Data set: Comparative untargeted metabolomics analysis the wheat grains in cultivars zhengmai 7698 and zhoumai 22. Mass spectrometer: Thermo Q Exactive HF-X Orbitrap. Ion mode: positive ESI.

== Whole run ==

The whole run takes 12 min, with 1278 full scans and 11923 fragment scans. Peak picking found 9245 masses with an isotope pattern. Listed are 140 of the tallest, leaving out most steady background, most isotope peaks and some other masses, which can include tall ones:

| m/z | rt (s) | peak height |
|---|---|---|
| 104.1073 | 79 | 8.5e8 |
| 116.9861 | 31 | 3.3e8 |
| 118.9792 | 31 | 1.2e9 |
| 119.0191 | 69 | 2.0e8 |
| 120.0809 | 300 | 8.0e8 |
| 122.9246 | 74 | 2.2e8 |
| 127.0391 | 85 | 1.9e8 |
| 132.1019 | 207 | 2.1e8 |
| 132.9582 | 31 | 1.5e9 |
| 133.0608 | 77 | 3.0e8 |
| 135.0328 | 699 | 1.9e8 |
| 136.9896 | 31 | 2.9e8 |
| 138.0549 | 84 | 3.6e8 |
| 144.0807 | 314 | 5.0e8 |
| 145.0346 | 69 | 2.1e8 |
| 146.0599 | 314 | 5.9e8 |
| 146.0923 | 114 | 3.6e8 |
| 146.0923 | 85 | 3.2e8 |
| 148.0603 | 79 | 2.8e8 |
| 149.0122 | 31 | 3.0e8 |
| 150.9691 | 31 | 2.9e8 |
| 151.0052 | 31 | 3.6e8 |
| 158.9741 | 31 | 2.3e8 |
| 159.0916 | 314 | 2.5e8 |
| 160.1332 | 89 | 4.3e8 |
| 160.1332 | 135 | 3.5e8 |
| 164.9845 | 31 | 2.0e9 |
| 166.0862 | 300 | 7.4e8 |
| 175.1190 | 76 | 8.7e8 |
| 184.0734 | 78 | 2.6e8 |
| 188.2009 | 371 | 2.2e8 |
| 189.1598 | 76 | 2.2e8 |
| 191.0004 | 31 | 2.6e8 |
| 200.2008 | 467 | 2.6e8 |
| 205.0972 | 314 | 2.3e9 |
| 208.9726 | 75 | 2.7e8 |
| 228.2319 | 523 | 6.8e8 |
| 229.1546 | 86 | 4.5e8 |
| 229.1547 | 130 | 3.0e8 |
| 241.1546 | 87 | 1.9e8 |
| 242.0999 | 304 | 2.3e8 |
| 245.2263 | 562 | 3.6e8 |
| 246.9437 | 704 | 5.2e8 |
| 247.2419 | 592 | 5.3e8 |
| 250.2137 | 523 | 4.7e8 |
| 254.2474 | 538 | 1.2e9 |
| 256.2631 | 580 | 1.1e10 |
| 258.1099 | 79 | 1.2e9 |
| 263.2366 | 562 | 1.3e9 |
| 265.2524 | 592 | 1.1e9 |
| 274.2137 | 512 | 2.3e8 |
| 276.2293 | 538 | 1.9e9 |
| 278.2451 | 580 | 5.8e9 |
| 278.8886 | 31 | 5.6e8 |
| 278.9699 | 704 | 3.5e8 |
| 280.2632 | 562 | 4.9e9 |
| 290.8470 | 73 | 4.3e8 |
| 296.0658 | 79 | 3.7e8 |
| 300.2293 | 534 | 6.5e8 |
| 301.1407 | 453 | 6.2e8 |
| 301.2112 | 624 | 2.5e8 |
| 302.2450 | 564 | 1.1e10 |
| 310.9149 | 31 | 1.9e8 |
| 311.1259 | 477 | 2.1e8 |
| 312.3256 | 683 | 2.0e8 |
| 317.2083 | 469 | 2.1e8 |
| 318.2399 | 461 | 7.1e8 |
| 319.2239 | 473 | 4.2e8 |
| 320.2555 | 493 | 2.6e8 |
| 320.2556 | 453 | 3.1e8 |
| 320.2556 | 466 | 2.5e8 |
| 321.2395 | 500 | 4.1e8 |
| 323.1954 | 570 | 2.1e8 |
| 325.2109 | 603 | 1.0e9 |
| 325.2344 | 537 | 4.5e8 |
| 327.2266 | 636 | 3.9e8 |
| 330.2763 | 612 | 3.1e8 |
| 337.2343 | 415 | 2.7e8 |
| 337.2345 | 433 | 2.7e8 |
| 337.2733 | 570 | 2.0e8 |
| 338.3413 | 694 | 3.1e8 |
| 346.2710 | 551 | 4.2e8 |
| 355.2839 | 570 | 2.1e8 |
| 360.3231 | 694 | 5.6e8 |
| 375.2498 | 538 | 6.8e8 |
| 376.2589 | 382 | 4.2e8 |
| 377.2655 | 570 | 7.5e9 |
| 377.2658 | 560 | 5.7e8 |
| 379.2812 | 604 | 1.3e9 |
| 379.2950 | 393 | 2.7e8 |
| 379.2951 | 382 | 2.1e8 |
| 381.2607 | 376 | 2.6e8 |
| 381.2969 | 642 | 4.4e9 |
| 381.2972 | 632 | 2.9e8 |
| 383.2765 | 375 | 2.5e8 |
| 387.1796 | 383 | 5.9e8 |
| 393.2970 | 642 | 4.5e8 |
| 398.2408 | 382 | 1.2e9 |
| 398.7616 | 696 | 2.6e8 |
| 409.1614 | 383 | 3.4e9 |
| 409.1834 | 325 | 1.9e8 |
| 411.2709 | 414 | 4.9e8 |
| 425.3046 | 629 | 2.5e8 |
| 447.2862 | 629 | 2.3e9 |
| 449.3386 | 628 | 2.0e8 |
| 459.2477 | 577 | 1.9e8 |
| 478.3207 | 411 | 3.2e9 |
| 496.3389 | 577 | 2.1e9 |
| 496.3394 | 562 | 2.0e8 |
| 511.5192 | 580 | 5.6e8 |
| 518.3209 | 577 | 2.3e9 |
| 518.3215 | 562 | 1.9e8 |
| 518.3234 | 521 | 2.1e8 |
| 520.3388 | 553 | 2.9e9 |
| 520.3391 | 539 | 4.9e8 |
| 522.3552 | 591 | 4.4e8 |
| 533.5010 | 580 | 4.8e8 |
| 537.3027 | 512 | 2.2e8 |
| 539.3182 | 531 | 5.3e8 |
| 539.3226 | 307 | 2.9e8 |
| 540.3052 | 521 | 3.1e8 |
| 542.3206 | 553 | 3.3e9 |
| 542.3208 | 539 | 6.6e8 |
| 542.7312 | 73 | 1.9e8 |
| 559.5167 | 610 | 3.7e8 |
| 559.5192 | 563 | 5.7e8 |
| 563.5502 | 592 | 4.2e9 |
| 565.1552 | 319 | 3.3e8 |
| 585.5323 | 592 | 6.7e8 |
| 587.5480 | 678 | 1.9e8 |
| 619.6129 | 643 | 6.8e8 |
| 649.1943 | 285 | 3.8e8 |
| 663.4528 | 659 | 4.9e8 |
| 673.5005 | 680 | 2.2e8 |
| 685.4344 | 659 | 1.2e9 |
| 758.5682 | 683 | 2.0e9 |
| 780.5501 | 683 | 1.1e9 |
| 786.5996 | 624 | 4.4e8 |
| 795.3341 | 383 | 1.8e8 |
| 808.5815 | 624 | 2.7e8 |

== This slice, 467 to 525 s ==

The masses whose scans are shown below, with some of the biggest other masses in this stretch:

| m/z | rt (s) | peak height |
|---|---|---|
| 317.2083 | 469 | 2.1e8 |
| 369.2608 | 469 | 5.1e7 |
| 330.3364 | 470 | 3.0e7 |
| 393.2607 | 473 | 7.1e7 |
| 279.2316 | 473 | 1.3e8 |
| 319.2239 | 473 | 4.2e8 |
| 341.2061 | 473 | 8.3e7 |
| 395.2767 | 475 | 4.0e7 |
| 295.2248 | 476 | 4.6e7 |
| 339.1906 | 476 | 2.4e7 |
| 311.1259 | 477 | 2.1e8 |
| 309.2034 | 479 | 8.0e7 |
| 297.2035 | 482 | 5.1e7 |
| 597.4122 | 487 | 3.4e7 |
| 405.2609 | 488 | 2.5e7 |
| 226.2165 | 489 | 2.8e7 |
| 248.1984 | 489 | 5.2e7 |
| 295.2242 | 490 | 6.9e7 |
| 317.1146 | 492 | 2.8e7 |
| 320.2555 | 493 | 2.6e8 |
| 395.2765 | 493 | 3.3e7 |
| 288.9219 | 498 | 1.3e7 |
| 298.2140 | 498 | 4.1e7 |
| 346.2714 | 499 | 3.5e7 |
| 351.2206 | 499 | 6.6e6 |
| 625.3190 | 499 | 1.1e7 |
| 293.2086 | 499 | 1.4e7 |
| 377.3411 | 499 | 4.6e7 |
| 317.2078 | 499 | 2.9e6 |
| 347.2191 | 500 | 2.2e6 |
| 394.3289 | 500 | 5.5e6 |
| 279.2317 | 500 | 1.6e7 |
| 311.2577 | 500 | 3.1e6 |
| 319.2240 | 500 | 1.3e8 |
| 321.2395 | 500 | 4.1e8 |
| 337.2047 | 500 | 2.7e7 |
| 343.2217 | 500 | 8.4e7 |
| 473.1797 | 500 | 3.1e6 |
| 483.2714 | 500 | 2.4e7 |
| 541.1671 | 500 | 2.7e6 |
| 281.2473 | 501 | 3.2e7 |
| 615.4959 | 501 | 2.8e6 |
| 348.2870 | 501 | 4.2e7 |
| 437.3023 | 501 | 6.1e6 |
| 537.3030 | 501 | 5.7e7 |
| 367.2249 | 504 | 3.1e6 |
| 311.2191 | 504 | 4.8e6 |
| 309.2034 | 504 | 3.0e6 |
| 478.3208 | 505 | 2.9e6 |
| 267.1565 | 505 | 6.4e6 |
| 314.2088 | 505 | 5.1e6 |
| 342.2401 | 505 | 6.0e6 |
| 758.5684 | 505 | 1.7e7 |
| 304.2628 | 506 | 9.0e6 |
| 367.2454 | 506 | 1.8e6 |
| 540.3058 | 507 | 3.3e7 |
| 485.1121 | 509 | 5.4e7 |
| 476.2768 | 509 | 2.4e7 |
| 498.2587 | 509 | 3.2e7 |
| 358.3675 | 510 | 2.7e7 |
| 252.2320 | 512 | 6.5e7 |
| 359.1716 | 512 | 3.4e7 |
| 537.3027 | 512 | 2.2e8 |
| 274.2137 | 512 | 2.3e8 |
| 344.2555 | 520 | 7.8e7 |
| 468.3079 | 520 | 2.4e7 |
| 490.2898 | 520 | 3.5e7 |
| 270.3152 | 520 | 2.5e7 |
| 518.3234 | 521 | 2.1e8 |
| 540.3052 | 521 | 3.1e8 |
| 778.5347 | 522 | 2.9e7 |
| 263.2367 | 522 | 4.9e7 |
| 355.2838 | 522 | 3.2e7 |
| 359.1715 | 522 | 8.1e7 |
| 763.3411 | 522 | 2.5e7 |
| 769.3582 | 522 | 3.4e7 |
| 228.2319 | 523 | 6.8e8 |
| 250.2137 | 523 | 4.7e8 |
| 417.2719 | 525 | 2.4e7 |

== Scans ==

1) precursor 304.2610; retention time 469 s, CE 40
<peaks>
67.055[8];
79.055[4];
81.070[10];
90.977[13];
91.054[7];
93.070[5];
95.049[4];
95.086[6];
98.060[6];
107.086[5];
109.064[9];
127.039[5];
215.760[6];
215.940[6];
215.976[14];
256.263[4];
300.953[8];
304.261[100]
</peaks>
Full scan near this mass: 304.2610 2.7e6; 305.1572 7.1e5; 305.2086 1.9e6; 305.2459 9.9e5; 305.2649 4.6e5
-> Fragments with one fitting formula: 98.060 C5H8NO+, 95.086 C7H11+, 93.070 C7H9+, 91.054 C7H7+, 81.070 C6H9+, 79.055 C6H7+, 67.055 C5H7+.

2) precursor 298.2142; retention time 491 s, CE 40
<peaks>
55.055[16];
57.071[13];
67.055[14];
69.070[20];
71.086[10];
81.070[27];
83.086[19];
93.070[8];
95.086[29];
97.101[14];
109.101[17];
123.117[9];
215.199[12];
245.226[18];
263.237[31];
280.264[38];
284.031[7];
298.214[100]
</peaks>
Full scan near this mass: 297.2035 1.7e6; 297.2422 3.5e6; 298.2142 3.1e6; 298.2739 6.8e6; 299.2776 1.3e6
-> C18H29NNaO+; most likely C18H29NO as [M+Na]+. No structure assigned. This ion alone may not settle the call. The spectrum may be mixed.
Assigned peaks:
  55.055: C4H7+
  57.071: C4H9+
  67.055: C5H7+
  69.070: C5H9+
  71.086: C5H11+
  81.070: C6H9+
  83.086: C6H11+
  93.070: C7H9+
  95.086: C7H11+
  97.101: C7H13+
  109.101: C8H13+
  123.117: C9H15+
  245.226: C18H29+
  298.214: precursor

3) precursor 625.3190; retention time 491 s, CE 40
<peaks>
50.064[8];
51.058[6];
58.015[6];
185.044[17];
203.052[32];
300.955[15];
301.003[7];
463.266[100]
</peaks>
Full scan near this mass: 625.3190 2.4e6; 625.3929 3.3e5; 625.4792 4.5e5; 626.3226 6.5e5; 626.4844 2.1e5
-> C30H50NaO12+; most likely C30H50O12 as [M+Na]+. No structure assigned. This scan alone may not settle the call.
Assigned peaks:
  203.052: C6H12NaO6+
  463.266: C24H40NaO7+

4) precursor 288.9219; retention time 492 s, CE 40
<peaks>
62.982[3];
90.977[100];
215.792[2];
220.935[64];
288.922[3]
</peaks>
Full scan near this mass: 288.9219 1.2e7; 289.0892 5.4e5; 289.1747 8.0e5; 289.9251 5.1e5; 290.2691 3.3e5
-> Reads as inorganic or metal-containing ion.

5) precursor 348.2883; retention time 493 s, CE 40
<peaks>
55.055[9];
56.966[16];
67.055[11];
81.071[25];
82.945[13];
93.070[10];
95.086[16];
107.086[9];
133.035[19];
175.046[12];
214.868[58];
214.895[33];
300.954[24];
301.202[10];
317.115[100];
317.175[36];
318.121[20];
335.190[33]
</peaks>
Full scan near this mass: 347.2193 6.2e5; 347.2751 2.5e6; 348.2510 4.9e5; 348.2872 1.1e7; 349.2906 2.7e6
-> Fragments with one fitting formula: 107.086 C8H11+, 95.086 C7H11+, 93.070 C7H9+, 81.071 C6H9+, 67.055 C5H7+, 55.055 C4H7+.

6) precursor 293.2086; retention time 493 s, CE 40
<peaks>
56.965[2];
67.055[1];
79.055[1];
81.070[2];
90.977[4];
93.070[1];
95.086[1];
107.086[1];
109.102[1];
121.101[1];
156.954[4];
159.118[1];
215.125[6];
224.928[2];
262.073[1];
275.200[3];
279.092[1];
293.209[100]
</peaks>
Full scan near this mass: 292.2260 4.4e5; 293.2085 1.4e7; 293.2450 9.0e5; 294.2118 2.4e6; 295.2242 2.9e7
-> Mass differences fit H2O to 275.200. Fragments with one fitting formula: 109.102 C8H13+, 95.086 C7H11+, 93.070 C7H9+, 81.070 C6H9+, 79.055 C6H7+, 67.055 C5H7+.

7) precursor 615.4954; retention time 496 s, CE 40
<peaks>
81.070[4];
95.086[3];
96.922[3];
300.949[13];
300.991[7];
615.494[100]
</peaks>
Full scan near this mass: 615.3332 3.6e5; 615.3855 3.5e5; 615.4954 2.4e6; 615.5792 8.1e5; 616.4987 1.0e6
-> Fragments with one fitting formula: 95.086 C7H11+, 81.070 C6H9+.

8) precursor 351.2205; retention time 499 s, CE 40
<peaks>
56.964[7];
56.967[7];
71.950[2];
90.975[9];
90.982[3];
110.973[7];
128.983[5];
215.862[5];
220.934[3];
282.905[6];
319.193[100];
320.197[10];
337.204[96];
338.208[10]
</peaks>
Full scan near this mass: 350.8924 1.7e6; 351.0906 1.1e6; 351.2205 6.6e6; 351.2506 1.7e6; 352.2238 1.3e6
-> Formula candidates: C17H35O5S+, score 0.21.

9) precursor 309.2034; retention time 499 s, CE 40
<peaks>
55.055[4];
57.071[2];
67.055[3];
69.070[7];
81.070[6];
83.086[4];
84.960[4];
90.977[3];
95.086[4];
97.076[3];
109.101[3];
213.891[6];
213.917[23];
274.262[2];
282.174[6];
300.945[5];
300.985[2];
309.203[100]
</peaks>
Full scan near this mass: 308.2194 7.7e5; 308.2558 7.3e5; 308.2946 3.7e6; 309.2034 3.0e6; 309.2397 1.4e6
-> Best ion formula, uncertain: C16H30NaO4+. This scan alone may not settle the call.

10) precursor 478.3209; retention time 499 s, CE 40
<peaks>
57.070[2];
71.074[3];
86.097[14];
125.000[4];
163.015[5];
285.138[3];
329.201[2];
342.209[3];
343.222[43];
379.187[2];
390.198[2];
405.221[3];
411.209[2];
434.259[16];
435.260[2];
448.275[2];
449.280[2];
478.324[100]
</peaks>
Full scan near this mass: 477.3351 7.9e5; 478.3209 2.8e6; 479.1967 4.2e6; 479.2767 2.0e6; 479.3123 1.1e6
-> Best ion formula, uncertain: C33H40N3+. This scan alone may not settle the call.

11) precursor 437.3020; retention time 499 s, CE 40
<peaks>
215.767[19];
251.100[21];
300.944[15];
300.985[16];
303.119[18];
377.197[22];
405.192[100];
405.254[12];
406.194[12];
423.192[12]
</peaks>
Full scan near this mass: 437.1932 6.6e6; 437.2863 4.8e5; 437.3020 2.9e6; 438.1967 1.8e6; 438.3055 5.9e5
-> Composition C27H42NaO3+; not identified further. This ion alone may not settle the call. The spectrum may be mixed.

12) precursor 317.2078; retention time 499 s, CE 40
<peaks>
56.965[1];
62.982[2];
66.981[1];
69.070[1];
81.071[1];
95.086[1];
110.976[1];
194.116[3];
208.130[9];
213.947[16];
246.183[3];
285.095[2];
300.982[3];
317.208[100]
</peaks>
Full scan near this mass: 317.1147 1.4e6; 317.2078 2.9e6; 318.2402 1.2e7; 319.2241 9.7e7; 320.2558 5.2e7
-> Best ion formula, uncertain: C18H30NaO3+. This ion alone may not settle the call.

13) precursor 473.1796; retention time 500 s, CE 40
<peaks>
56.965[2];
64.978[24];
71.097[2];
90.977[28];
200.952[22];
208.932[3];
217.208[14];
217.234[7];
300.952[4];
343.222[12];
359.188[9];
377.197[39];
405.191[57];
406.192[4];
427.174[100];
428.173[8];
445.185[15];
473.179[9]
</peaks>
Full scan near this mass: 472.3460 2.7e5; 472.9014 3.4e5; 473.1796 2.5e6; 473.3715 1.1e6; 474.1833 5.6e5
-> Mass differences fit CO to 445.185, CH2O2 to 427.174.

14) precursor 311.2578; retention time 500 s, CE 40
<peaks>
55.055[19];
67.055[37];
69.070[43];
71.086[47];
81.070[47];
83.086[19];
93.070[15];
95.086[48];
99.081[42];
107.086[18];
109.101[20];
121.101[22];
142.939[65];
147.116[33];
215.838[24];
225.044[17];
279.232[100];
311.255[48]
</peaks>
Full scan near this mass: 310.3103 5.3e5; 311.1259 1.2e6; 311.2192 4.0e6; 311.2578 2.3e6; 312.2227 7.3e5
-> Probably FA 18:2;O methyl ester, C19H34O3, as [M+H]+. The spectrum may be mixed.
Assigned peaks:
  55.055: C4H7+
  67.055: C5H7+
  69.070: C5H9+
  71.086: C5H11+
  81.070: C6H9+
  83.086: C6H11+
  93.070: C7H9+
  95.086: C7H11+
  99.081: C6H11O+
  107.086: C8H11+
  109.101: C8H13+
  121.101: C9H13+
  279.232: C18H31O2+

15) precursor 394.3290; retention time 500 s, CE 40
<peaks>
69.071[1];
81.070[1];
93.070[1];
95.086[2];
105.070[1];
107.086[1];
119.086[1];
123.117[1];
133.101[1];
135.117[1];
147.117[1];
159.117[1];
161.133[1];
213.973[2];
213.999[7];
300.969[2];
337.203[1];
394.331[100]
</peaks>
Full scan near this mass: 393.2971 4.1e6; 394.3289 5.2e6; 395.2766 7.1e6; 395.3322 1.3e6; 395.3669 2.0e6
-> Fragments with one fitting formula: 161.133 C12H17+, 159.117 C12H15+, 147.117 C11H15+, 135.117 C10H15+, 123.117 C9H15+, 119.086 C9H11+, 107.086 C8H11+, 105.070 C8H9+, 95.086 C7H11+, 93.070 C7H9+, 81.070 C6H9+, 69.071 C5H9+.

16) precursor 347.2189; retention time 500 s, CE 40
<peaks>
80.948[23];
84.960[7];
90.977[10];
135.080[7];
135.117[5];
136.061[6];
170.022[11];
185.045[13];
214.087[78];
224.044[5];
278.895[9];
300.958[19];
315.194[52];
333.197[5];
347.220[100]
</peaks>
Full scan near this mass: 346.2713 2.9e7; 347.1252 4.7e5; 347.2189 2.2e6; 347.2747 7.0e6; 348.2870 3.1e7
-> Best ion formula, uncertain: C19H32NaO4+. This ion alone may not settle the call. The spectrum may be mixed.

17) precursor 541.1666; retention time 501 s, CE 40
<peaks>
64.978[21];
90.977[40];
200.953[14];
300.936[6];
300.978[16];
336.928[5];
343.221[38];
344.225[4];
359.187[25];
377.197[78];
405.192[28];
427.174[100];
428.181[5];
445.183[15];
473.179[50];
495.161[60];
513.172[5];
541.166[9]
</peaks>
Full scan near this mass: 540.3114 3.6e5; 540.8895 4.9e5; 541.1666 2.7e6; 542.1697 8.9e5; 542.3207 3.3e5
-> Mass differences fit CH2O2 to 495.161. Formula candidates: C15H35N4O13P2+, score 0.31.

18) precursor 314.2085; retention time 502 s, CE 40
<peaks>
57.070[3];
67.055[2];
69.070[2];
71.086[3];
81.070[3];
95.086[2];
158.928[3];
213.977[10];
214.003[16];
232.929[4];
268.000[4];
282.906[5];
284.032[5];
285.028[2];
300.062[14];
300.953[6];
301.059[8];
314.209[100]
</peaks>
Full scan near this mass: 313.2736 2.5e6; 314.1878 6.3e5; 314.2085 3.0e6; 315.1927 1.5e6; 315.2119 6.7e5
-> Fragments with one fitting formula: 95.086 C7H11+, 81.070 C6H9+, 71.086 C5H11+, 69.070 C5H9+, 67.055 C5H7+, 57.070 C4H9+.

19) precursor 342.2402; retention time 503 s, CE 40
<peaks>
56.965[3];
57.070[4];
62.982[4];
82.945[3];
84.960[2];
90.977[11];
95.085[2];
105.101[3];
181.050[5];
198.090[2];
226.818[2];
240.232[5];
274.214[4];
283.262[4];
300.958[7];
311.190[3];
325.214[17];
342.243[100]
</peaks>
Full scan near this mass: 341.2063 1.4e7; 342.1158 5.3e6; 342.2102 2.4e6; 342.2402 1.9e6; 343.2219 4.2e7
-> Mass differences fit NH3 to 325.214. Fragments with one fitting formula: 95.085 C7H11+, 57.070 C4H9+. The spectrum may be mixed.

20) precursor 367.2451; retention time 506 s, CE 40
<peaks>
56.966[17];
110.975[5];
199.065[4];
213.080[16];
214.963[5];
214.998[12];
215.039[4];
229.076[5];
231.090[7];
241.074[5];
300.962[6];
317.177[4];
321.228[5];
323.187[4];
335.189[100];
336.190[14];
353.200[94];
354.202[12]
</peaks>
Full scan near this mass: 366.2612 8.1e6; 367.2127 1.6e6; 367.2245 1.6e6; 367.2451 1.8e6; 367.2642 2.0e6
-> Composition C19H36NaO5+; not identified further. This ion alone may not settle the call. Much of the strong signal is not assigned to this ion. The spectrum may be mixed.

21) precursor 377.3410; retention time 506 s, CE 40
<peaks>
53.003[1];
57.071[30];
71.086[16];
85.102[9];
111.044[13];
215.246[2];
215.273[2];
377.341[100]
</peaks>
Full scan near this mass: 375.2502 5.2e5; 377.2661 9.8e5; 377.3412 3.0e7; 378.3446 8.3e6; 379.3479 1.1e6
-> Composition C25H45O2+; not identified further. Likely class: Phenols.
Assigned peaks:
  57.071: C4H9+
  71.086: C5H11+
  85.102: C6H13+
  111.044: C6H7O2+
  377.341: precursor

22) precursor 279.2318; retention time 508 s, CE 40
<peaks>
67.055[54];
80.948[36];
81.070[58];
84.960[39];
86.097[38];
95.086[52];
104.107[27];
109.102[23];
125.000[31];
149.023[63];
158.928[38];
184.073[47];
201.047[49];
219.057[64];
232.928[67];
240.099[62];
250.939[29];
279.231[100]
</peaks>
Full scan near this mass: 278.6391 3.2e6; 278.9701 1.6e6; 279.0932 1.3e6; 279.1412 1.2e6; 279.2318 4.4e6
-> Fragments with one fitting formula: 109.102 C8H13+, 95.086 C7H11+, 86.097 C5H12N+, 81.070 C6H9+, 67.055 C5H7+. The spectrum may be mixed.

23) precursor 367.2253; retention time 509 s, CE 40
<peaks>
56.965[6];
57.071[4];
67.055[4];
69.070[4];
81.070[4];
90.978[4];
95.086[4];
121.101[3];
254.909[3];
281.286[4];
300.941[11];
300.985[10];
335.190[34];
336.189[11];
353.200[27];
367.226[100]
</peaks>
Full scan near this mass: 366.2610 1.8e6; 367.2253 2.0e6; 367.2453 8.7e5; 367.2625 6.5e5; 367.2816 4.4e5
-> Fragments with one fitting formula: 121.101 C9H13+, 95.086 C7H11+, 81.070 C6H9+, 69.070 C5H9+, 67.055 C5H7+, 57.071 C4H9+. The spectrum may be mixed.

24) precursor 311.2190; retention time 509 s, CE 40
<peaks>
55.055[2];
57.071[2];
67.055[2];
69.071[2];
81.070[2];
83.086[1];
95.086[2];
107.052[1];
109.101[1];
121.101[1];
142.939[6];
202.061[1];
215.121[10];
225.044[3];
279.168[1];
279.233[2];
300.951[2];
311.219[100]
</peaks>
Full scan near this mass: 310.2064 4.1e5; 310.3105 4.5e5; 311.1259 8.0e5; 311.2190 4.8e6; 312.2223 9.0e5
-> Best ion formula, uncertain: C16H32NaO4+. This scan alone may not settle the call.

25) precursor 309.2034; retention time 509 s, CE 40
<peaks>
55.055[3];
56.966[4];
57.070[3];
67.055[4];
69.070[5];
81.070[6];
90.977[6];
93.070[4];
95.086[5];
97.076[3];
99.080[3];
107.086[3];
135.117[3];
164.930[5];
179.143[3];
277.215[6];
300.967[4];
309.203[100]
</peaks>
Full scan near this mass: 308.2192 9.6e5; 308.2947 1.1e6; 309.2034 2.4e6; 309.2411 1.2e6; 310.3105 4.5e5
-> Best ion formula, uncertain: C16H30NaO4+. The call may need more than this one scan.
Assigned peaks:
  55.055: C4H7+
  57.070: C4H9+
  67.055: C5H7+
  69.070: C5H9+
  81.070: C6H9+
  93.070: C7H9+
  95.086: C7H11+
  99.080: C6H11O+
  107.086: C8H11+
  135.117: C10H15+
  179.143: C12H19O+
  309.203: precursor

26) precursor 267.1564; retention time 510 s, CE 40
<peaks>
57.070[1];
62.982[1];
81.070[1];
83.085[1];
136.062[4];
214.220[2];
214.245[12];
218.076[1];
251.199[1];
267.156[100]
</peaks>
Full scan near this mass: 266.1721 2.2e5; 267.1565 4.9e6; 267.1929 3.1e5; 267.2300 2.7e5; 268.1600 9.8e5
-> Composition C13H24NaO4+; not identified further. This scan alone may not settle the call.

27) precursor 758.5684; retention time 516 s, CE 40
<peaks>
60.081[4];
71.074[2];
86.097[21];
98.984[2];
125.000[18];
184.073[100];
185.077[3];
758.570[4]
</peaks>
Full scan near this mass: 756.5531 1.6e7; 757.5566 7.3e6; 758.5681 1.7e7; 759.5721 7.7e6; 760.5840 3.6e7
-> Lipid: PC 34:2 (C42H80NO8P, [M+H]+).
Assigned peaks:
  86.097: C5H12N+
  125.000: C2H6O4P+
  184.073: C5H15NO4P+
  758.570: precursor

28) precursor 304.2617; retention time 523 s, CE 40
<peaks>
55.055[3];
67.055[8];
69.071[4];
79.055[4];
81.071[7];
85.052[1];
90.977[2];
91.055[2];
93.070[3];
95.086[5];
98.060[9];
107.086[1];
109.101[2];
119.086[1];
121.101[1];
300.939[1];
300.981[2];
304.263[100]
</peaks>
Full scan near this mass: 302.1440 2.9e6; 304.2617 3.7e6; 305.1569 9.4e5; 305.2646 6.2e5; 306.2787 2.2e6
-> Best ion formula, uncertain: C20H34NO+.
Candidates for C20H33NO [M+H]+, with the chance of each:
  0.12 CCC=CCC=CCC=CCCCCCCCC1=NCCO1 (in silico)
  0.88 something else
Assigned peaks:
  55.055: C4H7+
  67.055: C5H7+
  69.071: C5H9+
  79.055: C6H7+
  81.071: C6H9+
  91.055: C7H7+
  93.070: C7H9+
  95.086: C7H11+
  98.060: C5H8NO+
  107.086: C8H11+
  109.101: C8H13+
  119.086: C9H11+
  121.101: C9H13+
  304.263: precursor

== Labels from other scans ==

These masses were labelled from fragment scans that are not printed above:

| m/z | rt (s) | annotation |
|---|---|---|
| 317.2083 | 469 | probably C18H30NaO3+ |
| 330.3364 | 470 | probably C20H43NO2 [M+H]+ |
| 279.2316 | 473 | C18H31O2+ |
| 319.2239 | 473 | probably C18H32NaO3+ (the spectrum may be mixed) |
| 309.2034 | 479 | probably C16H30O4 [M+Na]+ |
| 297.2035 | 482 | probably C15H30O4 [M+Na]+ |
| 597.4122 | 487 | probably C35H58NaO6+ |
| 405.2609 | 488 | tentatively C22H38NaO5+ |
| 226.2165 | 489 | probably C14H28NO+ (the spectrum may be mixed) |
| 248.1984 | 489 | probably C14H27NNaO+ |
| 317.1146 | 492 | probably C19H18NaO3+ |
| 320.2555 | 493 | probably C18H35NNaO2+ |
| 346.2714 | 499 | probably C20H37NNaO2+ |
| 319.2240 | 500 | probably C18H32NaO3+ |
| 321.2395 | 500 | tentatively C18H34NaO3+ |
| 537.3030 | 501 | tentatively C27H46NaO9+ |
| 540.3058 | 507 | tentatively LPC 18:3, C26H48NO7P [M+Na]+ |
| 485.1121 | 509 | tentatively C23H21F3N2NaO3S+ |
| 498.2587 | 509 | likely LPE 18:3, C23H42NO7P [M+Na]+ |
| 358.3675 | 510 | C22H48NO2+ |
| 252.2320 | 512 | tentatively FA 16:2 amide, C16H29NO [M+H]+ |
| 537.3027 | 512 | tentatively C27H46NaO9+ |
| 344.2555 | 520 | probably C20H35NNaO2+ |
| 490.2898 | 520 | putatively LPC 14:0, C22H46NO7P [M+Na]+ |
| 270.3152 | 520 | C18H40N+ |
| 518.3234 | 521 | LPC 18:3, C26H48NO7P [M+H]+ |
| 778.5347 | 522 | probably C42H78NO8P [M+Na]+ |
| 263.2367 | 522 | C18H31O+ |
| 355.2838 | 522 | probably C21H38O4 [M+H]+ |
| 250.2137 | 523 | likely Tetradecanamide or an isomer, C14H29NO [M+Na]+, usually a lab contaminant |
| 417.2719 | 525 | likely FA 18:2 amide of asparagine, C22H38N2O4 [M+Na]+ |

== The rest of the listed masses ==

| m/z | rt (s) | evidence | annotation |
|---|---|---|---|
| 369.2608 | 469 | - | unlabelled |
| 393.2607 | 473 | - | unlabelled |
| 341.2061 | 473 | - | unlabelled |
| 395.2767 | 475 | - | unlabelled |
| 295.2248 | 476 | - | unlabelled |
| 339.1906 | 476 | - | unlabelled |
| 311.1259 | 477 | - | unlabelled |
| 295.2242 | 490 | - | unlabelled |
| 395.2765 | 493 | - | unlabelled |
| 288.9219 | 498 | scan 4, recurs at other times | probably an inorganic or metal-containing ion (perhaps background, or a peak's tail) |
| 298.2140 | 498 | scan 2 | probably C18H29NO [M+Na]+ (the spectrum may be mixed) |
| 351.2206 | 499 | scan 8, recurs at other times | unlabelled (perhaps background, or a peak's tail) |
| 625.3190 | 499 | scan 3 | probably C30H50O12 [M+Na]+ |
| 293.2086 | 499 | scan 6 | unlabelled |
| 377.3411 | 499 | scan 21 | C25H45O2+ |
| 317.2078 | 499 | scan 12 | tentatively C18H30NaO3+ |
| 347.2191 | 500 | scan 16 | tentatively C19H32NaO4+ (the spectrum may be mixed) |
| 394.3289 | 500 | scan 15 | unlabelled |
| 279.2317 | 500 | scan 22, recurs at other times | unlabelled (perhaps background, or a peak's tail) |
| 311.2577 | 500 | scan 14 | likely FA 18:2;O methyl ester, C19H34O3 [M+H]+ (the spectrum may be mixed) |
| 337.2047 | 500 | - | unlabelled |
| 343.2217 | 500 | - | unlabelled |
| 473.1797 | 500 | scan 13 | unlabelled |
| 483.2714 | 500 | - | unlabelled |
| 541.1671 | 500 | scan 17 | unlabelled |
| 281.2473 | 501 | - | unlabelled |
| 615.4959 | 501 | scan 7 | unlabelled |
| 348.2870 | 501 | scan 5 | unlabelled |
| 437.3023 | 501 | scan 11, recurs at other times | probably C27H42NaO3+ (the spectrum may be mixed) (perhaps background, or a peak's tail) |
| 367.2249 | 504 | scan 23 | unlabelled |
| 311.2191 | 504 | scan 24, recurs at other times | tentatively C16H32NaO4+ (perhaps background, or a peak's tail) |
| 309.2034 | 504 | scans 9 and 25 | tentatively C16H30NaO4+ |
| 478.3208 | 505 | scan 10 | tentatively C33H40N3+ |
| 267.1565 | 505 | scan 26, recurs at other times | probably C13H24NaO4+ (perhaps background, or a peak's tail) |
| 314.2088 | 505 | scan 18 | unlabelled |
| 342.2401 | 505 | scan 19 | unlabelled |
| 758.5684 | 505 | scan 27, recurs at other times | PC 34:2, C42H80NO8P [M+H]+ (perhaps background, or a peak's tail) |
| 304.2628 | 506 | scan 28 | tentatively C20H34NO+ |
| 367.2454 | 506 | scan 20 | probably C19H36NaO5+ (the spectrum may be mixed) |
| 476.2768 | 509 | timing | probably [M+H]+ of the molecule that gives 498.2587 (likely LPE 18:3) |
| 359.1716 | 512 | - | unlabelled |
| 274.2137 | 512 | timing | probably [M+Na]+ of the molecule that gives 252.2320 (tentatively FA 16:2 amide) |
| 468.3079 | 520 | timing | probably [M+H]+ of the molecule that gives 490.2898 (putatively LPC 14:0) |
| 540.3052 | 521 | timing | probably [M+Na]+ of the molecule that gives 518.3234 (LPC 18:3) |
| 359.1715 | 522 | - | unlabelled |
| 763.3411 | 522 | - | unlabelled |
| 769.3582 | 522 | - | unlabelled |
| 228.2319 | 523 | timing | probably [M+H]+ of the molecule that gives 250.2137 (likely Tetradecanamide or an isomer), usually a lab contaminant |

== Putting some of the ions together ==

- At 509 s, 2 masses probably come from one molecule, likely LPE 18:3 (C23H42NO7P): 498.2587 [M+Na]+ and 476.2768 [M+H]+.
- At 512 s, 2 masses probably come from one molecule, tentatively FA 16:2 amide (C16H29NO): 252.2320 [M+H]+ and 274.2137 [M+Na]+.
- At 520 s, 2 masses probably come from one molecule, putatively LPC 14:0 (C22H46NO7P): 490.2898 [M+Na]+ and 468.3079 [M+H]+.
- At 521 s, 2 masses probably come from one molecule, LPC 18:3 (C26H48NO7P): 518.3234 [M+H]+ and 540.3052 [M+Na]+.
- At 523 s, 2 masses probably come from one molecule, likely Tetradecanamide or an isomer (C14H29NO), usually a lab contaminant: 250.2137 [M+Na]+ and 228.2319 [M+H]+.